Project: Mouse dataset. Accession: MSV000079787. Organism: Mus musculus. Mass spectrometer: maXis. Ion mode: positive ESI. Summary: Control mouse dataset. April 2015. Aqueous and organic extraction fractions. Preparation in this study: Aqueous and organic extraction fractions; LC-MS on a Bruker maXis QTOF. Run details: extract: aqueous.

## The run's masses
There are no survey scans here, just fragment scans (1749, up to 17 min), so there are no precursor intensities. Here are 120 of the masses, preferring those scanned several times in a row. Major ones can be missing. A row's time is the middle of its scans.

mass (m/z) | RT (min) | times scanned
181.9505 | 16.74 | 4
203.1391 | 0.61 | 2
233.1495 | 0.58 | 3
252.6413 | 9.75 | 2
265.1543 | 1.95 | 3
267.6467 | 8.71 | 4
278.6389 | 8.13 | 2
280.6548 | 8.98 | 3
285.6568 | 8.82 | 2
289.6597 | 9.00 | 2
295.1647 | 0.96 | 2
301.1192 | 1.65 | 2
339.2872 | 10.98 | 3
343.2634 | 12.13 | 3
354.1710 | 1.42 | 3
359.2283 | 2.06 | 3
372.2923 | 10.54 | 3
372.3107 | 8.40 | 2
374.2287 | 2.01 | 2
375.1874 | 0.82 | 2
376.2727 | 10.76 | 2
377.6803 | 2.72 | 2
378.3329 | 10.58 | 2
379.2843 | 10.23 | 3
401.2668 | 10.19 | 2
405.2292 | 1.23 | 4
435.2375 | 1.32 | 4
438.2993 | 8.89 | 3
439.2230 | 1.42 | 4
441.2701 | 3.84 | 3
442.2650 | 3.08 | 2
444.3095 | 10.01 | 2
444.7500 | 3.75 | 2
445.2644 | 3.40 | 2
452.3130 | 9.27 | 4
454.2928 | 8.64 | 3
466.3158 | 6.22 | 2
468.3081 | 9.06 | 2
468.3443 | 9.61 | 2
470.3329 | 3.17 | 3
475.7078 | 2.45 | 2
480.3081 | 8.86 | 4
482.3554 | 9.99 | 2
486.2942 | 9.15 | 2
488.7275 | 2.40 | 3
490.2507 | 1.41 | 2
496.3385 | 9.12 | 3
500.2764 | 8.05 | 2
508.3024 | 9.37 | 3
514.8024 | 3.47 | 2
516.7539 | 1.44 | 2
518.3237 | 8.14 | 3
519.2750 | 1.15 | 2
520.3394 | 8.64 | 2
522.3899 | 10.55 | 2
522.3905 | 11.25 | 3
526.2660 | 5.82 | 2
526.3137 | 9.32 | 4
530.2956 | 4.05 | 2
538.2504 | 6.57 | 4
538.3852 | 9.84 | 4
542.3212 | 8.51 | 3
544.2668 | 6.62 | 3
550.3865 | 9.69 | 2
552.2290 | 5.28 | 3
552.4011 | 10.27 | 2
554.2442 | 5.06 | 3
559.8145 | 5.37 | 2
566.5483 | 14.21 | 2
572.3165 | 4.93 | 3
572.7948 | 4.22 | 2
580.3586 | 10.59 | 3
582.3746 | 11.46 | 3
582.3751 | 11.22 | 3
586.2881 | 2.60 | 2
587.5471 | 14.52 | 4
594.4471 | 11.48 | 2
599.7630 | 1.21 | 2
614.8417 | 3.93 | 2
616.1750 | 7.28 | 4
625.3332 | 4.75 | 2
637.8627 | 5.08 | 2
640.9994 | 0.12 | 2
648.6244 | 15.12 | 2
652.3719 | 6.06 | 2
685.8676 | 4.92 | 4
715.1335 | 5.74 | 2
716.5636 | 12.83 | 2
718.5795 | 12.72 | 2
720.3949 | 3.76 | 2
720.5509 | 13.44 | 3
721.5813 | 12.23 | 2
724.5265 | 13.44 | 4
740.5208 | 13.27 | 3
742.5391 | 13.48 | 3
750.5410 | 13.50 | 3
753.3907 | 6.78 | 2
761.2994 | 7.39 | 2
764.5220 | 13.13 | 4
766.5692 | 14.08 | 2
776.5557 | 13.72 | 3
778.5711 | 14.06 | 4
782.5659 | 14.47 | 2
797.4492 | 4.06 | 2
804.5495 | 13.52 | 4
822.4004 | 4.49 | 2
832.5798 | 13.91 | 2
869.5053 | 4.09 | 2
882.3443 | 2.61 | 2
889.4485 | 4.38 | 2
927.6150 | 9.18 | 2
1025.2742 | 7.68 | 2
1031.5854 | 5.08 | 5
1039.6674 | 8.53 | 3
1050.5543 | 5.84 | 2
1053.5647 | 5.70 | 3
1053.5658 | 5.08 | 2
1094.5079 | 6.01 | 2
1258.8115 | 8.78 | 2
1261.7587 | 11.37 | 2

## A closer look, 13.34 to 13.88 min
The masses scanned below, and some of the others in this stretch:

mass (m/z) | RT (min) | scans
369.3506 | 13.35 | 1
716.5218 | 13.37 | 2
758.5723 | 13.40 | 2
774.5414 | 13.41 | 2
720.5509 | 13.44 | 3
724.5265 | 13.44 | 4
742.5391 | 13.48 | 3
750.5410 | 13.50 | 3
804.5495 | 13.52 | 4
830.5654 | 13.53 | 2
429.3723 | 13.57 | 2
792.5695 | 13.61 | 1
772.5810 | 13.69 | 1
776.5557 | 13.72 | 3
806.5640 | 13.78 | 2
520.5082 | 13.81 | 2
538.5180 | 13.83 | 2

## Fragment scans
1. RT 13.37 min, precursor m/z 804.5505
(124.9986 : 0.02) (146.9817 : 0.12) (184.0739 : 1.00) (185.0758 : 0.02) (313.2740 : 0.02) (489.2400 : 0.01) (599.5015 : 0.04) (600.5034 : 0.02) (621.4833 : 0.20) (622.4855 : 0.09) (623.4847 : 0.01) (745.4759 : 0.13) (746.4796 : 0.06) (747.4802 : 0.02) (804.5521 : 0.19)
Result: [M+H]+ of PC 38:7, C46H78NO8P.
Fragment ions:
- 184.0739 C5H15NO4P+
- 745.4759 C43H70O8P+ loss of C3H9N
- 804.5521 C46H79NO8P+ precursor

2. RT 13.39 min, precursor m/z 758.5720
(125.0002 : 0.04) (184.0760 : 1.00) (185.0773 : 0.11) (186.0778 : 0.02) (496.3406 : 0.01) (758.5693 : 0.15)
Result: [M+H]+ of PC 34:2, C42H80NO8P.
Fragment ions:
- 184.0760 C12H10NO+
- 758.5693 C42H81NO8P+ precursor

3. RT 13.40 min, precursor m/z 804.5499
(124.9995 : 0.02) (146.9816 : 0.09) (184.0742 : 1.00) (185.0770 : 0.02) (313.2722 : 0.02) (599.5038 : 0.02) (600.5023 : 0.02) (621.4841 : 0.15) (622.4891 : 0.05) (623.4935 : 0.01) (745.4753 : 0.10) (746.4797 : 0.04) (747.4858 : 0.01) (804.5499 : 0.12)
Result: [M+H]+ of PC 38:7, C46H78NO8P.
Fragment ions:
- 745.4753 C43H70O8P+ loss of C3H9N
- 804.5499 C46H79NO8P+ precursor

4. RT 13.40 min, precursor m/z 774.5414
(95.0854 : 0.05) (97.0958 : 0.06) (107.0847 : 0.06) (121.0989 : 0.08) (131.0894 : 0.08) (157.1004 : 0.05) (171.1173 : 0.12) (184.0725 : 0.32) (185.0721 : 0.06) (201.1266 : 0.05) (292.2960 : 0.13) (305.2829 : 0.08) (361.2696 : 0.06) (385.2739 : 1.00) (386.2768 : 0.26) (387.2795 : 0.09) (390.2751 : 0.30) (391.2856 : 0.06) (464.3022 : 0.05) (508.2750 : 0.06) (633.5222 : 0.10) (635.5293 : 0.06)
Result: Ion formula C45H77NO7P+; adduct and structure open. Likely class: Glycerophospholipids.
Fragment ions:
- 95.0854 C7H11+
- 107.0847 C8H11+
- 157.1004 C12H13+
- 171.1173 C13H15+
- 184.0725 C5H15NO4P+
- 201.1266 C14H17O+
- 305.2829 C21H37O+
- 385.2739 C25H37O3+
- 390.2751 C20H41NO4P+
- 633.5222 C43H69O3+ loss of C2H8NO4P

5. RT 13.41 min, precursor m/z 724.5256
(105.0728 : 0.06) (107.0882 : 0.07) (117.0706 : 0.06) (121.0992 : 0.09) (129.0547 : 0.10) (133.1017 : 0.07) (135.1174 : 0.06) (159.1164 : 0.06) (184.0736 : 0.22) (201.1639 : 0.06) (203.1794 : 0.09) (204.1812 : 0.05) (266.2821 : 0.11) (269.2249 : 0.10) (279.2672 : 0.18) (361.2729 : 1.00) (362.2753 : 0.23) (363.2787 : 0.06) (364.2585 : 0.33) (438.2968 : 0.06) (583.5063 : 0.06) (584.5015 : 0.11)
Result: Ion formula C41H75NO7P+; adduct and structure open. Likely class: Glycerophospholipids.
Fragment ions:
- 117.0706 C9H9+
- 129.0547 C6H9O3+
- 133.1017 C10H13+
- 135.1174 C10H15+
- 159.1164 C12H15+
- 184.0736 C5H15NO4P+
- 201.1639 C15H21+
- 203.1794 C15H23+
- 266.2821 C18H36N+
- 269.2249 C20H29+
- 279.2672 C19H35O+
- 361.2729 C23H37O3+
- 364.2585 C18H39NO4P+
- 438.2968 C21H45NO6P+
- 583.5063 C39H67O3+ loss of C2H8NO4P
- 584.5015 C38H66NO3+ loss of C3H9O4P

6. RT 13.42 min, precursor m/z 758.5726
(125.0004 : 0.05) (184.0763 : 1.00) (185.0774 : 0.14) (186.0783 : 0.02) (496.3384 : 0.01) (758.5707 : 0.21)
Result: [M+H]+ of PC 34:2, C42H80NO8P.
Fragment ions:
- 125.0004 C2H6O4P+
- 184.0763 C12H10NO+
- 758.5707 C42H81NO8P+ precursor

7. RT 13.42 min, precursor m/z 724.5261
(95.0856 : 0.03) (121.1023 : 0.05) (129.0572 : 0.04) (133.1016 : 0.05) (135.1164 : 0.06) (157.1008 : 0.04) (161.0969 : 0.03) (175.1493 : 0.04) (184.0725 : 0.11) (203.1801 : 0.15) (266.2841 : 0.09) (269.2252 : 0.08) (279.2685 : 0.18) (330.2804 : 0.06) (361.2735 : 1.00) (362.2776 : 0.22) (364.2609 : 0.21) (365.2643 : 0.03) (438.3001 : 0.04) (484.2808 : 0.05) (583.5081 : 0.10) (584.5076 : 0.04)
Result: Ion formula C41H75NO7P+; adduct and structure open. Likely class: Glycerophospholipids.
Fragment ions:
- 133.1016 C10H13+
- 135.1164 C10H15+
- 184.0725 C5H15NO4P+
- 203.1801 C15H23+
- 266.2841 C18H36N+
- 269.2252 C20H29+
- 279.2685 C19H35O+
- 330.2804 C22H36NO+
- 361.2735 C23H37O3+
- 484.2808 C25H43NO6P+
- 583.5081 C39H67O3+ loss of C2H8NO4P

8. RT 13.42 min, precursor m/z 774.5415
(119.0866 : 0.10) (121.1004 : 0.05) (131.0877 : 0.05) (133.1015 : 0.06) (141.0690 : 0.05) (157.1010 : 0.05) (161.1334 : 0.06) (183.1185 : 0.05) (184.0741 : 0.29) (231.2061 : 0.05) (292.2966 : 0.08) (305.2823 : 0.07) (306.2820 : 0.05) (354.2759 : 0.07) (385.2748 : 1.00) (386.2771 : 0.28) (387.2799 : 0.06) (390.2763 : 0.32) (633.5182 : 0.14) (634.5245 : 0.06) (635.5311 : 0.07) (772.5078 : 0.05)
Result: Ion formula C45H77NO7P+; adduct and structure open. Likely class: Glycerophospholipids.
Fragment ions:
- 121.1004 C9H13+
- 133.1015 C10H13+
- 141.0690 C11H9+
- 157.1010 C12H13+
- 305.2823 C21H37O+
- 354.2759 C17H41NO4P+
- 385.2748 C25H37O3+

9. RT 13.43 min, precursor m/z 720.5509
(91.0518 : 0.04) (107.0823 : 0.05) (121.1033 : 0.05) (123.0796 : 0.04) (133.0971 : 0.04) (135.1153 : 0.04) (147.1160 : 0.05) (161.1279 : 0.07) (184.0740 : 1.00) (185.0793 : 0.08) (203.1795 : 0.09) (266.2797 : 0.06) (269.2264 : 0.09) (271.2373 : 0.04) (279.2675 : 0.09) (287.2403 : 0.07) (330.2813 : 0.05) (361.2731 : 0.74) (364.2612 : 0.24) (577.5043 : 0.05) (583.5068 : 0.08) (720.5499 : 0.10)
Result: [M+H]+ of PC 31:0, C39H78NO8P (rule-based lipid annotation).
Fragment ions:
- 147.1160 C11H15+
- 184.0740 C5H15NO4P+
- 203.1795 C15H23+
- 269.2264 C20H29+
- 279.2675 C19H35O+
- 361.2731 C23H37O3+
- 720.5499 C39H79NO8P+ precursor

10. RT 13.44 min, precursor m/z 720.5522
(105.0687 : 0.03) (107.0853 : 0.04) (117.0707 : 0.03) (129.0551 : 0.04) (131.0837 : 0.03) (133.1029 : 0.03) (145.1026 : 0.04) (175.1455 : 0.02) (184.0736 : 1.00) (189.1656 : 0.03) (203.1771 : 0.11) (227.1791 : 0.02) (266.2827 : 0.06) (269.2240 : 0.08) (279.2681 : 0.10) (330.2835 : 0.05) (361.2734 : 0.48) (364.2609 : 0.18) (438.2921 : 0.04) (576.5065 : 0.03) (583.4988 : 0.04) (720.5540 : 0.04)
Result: Level 3: PC 31:0 | C39H78NO8P | [M+H]+.
Fragment ions:
- 107.0853 C8H11+
- 129.0551 C6H9O3+
- 184.0736 C5H15NO4P+
- 266.2827 C18H36N+
- 279.2681 C19H35O+
- 361.2734 C23H37O3+
- 720.5540 C39H79NO8P+ precursor

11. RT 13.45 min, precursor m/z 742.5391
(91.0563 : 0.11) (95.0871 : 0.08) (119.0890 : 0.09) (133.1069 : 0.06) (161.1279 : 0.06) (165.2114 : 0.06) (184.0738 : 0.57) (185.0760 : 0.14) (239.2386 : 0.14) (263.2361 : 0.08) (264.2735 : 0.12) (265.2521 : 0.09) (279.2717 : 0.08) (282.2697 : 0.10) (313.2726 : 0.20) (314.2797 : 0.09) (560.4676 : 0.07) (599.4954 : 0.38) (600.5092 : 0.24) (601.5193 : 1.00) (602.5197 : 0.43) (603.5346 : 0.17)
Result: Ion formula C41H77NO8P+; adduct and structure open. Likely class: Glycerophospholipids.
Fragment ions:
- 184.0738 C5H15NO4P+
- 263.2361 C18H31O+
- 265.2521 C18H33O+
- 313.2726 C19H37O3+
- 560.4676 C35H62NO4+ loss of C6H15O4P
- 600.5092 C35H71NO4P+ loss of C6H6O4
- 601.5193 C39H69O4+ loss of C2H8NO4P
- 603.5346 C39H71O4+ loss of C2H6NO4P

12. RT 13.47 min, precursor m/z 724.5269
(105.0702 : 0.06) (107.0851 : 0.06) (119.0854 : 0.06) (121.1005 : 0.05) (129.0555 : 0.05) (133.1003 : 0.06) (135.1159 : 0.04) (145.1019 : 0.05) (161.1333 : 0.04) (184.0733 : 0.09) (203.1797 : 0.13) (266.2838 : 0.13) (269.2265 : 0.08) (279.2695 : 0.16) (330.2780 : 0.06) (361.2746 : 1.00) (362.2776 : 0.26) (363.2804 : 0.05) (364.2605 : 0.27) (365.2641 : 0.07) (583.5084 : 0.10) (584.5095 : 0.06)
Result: Ion formula C41H75NO7P+; adduct and structure open. Likely class: Glycerophospholipids.
Fragment ions:
- 105.0702 C8H9+
- 107.0851 C8H11+
- 119.0854 C9H11+
- 121.1005 C9H13+
- 133.1003 C10H13+
- 184.0733 C5H15NO4P+
- 203.1797 C15H23+
- 266.2838 C18H36N+
- 269.2265 C20H29+
- 330.2780 C22H36NO+
- 361.2746 C23H37O3+
- 583.5084 C39H67O3+ loss of C2H8NO4P

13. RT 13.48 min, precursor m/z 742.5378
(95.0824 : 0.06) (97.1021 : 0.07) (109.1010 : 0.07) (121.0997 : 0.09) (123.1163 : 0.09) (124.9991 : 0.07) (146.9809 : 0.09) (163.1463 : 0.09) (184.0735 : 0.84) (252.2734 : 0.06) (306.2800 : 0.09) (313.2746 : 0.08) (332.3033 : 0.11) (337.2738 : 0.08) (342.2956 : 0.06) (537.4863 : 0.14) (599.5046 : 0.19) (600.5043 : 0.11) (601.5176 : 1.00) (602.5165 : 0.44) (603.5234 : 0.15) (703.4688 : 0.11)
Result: Ion formula C41H77NO8P+; adduct and structure open. Likely class: Glycerophospholipids.
Fragment ions:
- 109.1010 C8H13+
- 123.1163 C9H15+
- 124.9991 C2H6O4P+
- 184.0735 C5H15NO4P+
- 306.2800 C20H36NO+
- 313.2746 C19H37O3+
- 337.2738 C21H37O3+
- 537.4863 C34H65O4+
- 599.5046 C39H67O4+
- 601.5176 C39H69O4+ loss of C2H8NO4P

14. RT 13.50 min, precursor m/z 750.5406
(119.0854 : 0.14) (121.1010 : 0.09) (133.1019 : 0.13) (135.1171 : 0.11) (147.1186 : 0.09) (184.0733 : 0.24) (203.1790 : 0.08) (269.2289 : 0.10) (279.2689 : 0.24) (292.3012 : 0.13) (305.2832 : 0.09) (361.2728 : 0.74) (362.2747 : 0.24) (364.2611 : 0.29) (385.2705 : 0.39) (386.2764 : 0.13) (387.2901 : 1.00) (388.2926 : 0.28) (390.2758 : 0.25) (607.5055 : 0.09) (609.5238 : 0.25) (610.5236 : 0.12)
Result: Ion formula C43H77NO7P+; adduct and structure open. Likely class: Glycerophospholipids.
Fragment ions:
- 119.0854 C9H11+
- 121.1010 C9H13+
- 133.1019 C10H13+
- 135.1171 C10H15+
- 184.0733 C5H15NO4P+
- 203.1790 C15H23+
- 279.2689 C19H35O+
- 305.2832 C21H37O+
- 361.2728 C23H37O3+
- 387.2901 C25H39O3+
- 609.5238 C41H69O3+ loss of C2H8NO4P

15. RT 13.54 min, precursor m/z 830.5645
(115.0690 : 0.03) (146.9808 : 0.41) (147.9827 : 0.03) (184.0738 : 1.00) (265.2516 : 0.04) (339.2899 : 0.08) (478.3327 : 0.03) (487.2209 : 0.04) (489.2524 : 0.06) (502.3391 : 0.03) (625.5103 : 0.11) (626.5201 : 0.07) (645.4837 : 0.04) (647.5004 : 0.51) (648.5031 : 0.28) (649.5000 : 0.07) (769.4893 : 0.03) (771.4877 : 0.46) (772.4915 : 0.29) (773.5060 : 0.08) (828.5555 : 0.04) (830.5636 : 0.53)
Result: Ion formula C46H82NNaO8P+; adduct and structure open. Likely class: Glycerophospholipids.
Fragment ions:
- 146.9808 C2H5NaO4P+
- 265.2516 C18H33O+
- 339.2899 C21H39O3+
- 626.5201 C35H74NNaO4P+
- 771.4877 C43H73NaO8P+ loss of C3H9N
- 772.4915 C42H72NNaO8P+ loss of C4H10
- 773.5060 C43H75NaO8P+ loss of C3H7N
- 830.5636 C46H82NNaO8P+ precursor

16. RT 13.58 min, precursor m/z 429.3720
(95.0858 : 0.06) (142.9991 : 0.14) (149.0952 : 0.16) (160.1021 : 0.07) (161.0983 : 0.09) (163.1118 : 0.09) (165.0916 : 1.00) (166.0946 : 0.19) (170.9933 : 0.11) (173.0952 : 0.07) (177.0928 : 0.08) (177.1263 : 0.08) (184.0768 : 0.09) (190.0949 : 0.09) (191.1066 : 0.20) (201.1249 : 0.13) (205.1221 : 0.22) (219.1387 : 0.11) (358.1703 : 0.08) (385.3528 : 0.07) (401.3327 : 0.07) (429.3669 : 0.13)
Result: Ion formula C29H49O2+; adduct and structure open.
Fragment ions:
- 95.0858 C7H11+
- 149.0952 C10H13O+
- 163.1118 C11H15O+
- 165.0916 C10H13O2+
- 173.0952 C12H13O+
- 177.1263 C12H17O+
- 191.1066 C12H15O2+
- 205.1221 C13H17O2+
- 219.1387 C14H19O2+
- 429.3669 C29H49O2+ precursor

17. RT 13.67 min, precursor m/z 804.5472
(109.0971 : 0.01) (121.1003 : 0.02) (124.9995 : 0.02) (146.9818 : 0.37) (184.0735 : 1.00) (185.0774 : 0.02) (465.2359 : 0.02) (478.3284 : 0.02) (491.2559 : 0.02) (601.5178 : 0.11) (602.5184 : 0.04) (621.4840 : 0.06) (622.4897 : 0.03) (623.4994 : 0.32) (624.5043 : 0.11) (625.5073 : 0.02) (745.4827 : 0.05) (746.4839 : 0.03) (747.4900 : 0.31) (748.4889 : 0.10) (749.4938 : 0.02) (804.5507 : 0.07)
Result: A weak lead: PC 38:7, C46H78NO8P, [M+H]+. A better scan would help confirm this.
Fragment ions:
- 184.0735 C5H15NO4P+
- 601.5178 C39H69O4+
- 745.4827 C43H70O8P+ loss of C3H9N
- 747.4900 C43H72O8P+ loss of C3H7N
- 748.4889 C42H71NO8P+ loss of C4H8
- 804.5507 C46H79NO8P+ precursor

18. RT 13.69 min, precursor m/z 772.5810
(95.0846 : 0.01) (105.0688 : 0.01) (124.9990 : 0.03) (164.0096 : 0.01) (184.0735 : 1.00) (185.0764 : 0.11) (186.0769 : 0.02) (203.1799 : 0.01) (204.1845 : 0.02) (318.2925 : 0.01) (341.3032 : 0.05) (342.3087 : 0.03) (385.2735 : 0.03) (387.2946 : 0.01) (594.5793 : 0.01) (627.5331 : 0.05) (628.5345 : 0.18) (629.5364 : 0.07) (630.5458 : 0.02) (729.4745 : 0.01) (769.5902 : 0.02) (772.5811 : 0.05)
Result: Ion formula C43H83NO8P+; adduct and structure open. Likely class: Glycerophospholipids.
Fragment ions:
- 184.0735 C5H15NO4P+
- 341.3032 C21H41O3+
- 627.5331 C41H71O4+
- 772.5811 C43H83NO8P+ precursor

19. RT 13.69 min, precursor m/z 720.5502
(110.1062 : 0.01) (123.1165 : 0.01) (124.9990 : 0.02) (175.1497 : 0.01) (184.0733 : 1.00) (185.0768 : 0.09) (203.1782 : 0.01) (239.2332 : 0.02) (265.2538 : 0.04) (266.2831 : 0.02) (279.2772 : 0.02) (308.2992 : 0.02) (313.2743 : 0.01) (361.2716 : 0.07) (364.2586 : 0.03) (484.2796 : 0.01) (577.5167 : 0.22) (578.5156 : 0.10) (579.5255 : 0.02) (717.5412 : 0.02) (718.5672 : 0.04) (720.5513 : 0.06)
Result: [M+H]+ of PC 31:0, C39H78NO8P (rule-based lipid annotation).
Fragment ions:
- 184.0733 C5H15NO4P+
- 361.2716 C23H37O3+
- 577.5167 C37H69O4+
- 578.5156 C36H68NO4+
- 720.5513 C39H79NO8P+ precursor

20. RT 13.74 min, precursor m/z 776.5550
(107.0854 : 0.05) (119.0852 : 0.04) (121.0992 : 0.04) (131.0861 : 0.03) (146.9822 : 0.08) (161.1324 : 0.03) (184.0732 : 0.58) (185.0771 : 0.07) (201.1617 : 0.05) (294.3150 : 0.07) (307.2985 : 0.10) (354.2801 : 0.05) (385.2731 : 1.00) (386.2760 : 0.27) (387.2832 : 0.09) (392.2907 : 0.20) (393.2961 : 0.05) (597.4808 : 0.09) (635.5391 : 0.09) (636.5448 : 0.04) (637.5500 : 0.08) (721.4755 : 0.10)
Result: Ion formula C45H79NO7P+; adduct and structure open. Likely class: Glycerophospholipids.
Fragment ions:
- 107.0854 C8H11+
- 119.0852 C9H11+
- 184.0732 C5H15NO4P+
- 294.3150 C20H40N+
- 307.2985 C21H39O+
- 354.2801 C24H36NO+
- 385.2731 C25H37O3+
- 392.2907 C20H43NO4P+
- 635.5391 C43H71O3+ loss of C2H8NO4P
- 637.5500 C43H73O3+ loss of C2H6NO4P

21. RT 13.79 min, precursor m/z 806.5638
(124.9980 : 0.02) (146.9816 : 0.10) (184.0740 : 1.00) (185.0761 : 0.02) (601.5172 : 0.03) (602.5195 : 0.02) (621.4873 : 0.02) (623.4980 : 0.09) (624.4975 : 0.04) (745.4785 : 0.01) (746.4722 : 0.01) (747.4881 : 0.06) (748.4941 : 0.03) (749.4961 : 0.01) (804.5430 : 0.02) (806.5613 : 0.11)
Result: C46H81NO8P+; most likely C46H80NO8P as [M+H]+. No structure assigned. Likely class: Glycerophospholipids.
Fragment ions:
- 184.0740 C5H15NO4P+
- 806.5613 C46H81NO8P+ precursor

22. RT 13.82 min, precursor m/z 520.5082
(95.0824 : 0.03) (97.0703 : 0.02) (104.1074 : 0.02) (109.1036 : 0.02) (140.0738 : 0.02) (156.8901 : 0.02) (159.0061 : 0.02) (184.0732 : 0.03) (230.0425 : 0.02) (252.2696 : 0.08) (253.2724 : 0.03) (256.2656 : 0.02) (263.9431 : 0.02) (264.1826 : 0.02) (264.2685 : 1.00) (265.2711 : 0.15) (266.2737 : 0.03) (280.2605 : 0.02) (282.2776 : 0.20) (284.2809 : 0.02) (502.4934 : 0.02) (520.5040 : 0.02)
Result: Lipid: Cer 18:1;O2/16:0 (C34H67NO3, [M+H-H2O]+).
Fragment ions:
- 252.2696 C17H34N+
- 264.2685 C18H34N+
- 282.2776 C18H36NO+
- 520.5040 C34H66NO2+ precursor

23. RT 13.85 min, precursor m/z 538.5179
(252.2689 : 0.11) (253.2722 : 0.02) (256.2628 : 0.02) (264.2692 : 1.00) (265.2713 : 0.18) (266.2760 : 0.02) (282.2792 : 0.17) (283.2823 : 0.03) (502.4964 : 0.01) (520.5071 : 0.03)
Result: Comes out with scan 22, and together they fit one molecule, C34H67NO3, as [M+H-H2O]+ there and [M+H]+ here. Fragments are those of a ceramide. Mass fits Cer 18:1;O2/16:0, C34H67NO3, as [M+H]+.
Fragment ions:
- 252.2689 C17H34N+
- 264.2692 C18H34N+
- 282.2792 C18H36NO+

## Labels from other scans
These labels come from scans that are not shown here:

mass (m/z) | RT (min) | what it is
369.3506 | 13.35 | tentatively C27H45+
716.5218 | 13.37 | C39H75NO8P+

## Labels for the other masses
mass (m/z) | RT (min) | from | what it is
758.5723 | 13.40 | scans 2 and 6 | PC 34:2, C42H80NO8P [M+H]+
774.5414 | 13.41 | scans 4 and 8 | C45H77NO7P+
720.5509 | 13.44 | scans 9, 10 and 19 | PC 31:0, C39H78NO8P [M+H]+
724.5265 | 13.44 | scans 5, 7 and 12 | C41H75NO7P+
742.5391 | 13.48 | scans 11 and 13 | C41H77NO8P+
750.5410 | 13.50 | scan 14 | C43H77NO7P+
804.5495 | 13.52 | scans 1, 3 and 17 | PC 38:7, C46H78NO8P [M+H]+
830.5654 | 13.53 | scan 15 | C46H82NNaO8P+
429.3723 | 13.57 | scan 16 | C29H49O2+
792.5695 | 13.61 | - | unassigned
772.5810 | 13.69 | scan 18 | C43H83NO8P+
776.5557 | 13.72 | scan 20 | C45H79NO7P+
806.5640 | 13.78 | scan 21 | probably C46H80NO8P [M+H]+
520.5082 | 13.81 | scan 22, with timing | probably [M+H-H2O]+ of the molecule that gives 538.5180 (Cer 18:1;O2/16:0)
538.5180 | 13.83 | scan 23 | Cer 18:1;O2/16:0, C34H67NO3 [M+H]+

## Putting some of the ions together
- At 13.83 min, 2 masses probably come from one molecule, Cer 18:1;O2/16:0 (C34H67NO3): 538.5180 [M+H]+ and 520.5082 [M+H-H2O]+.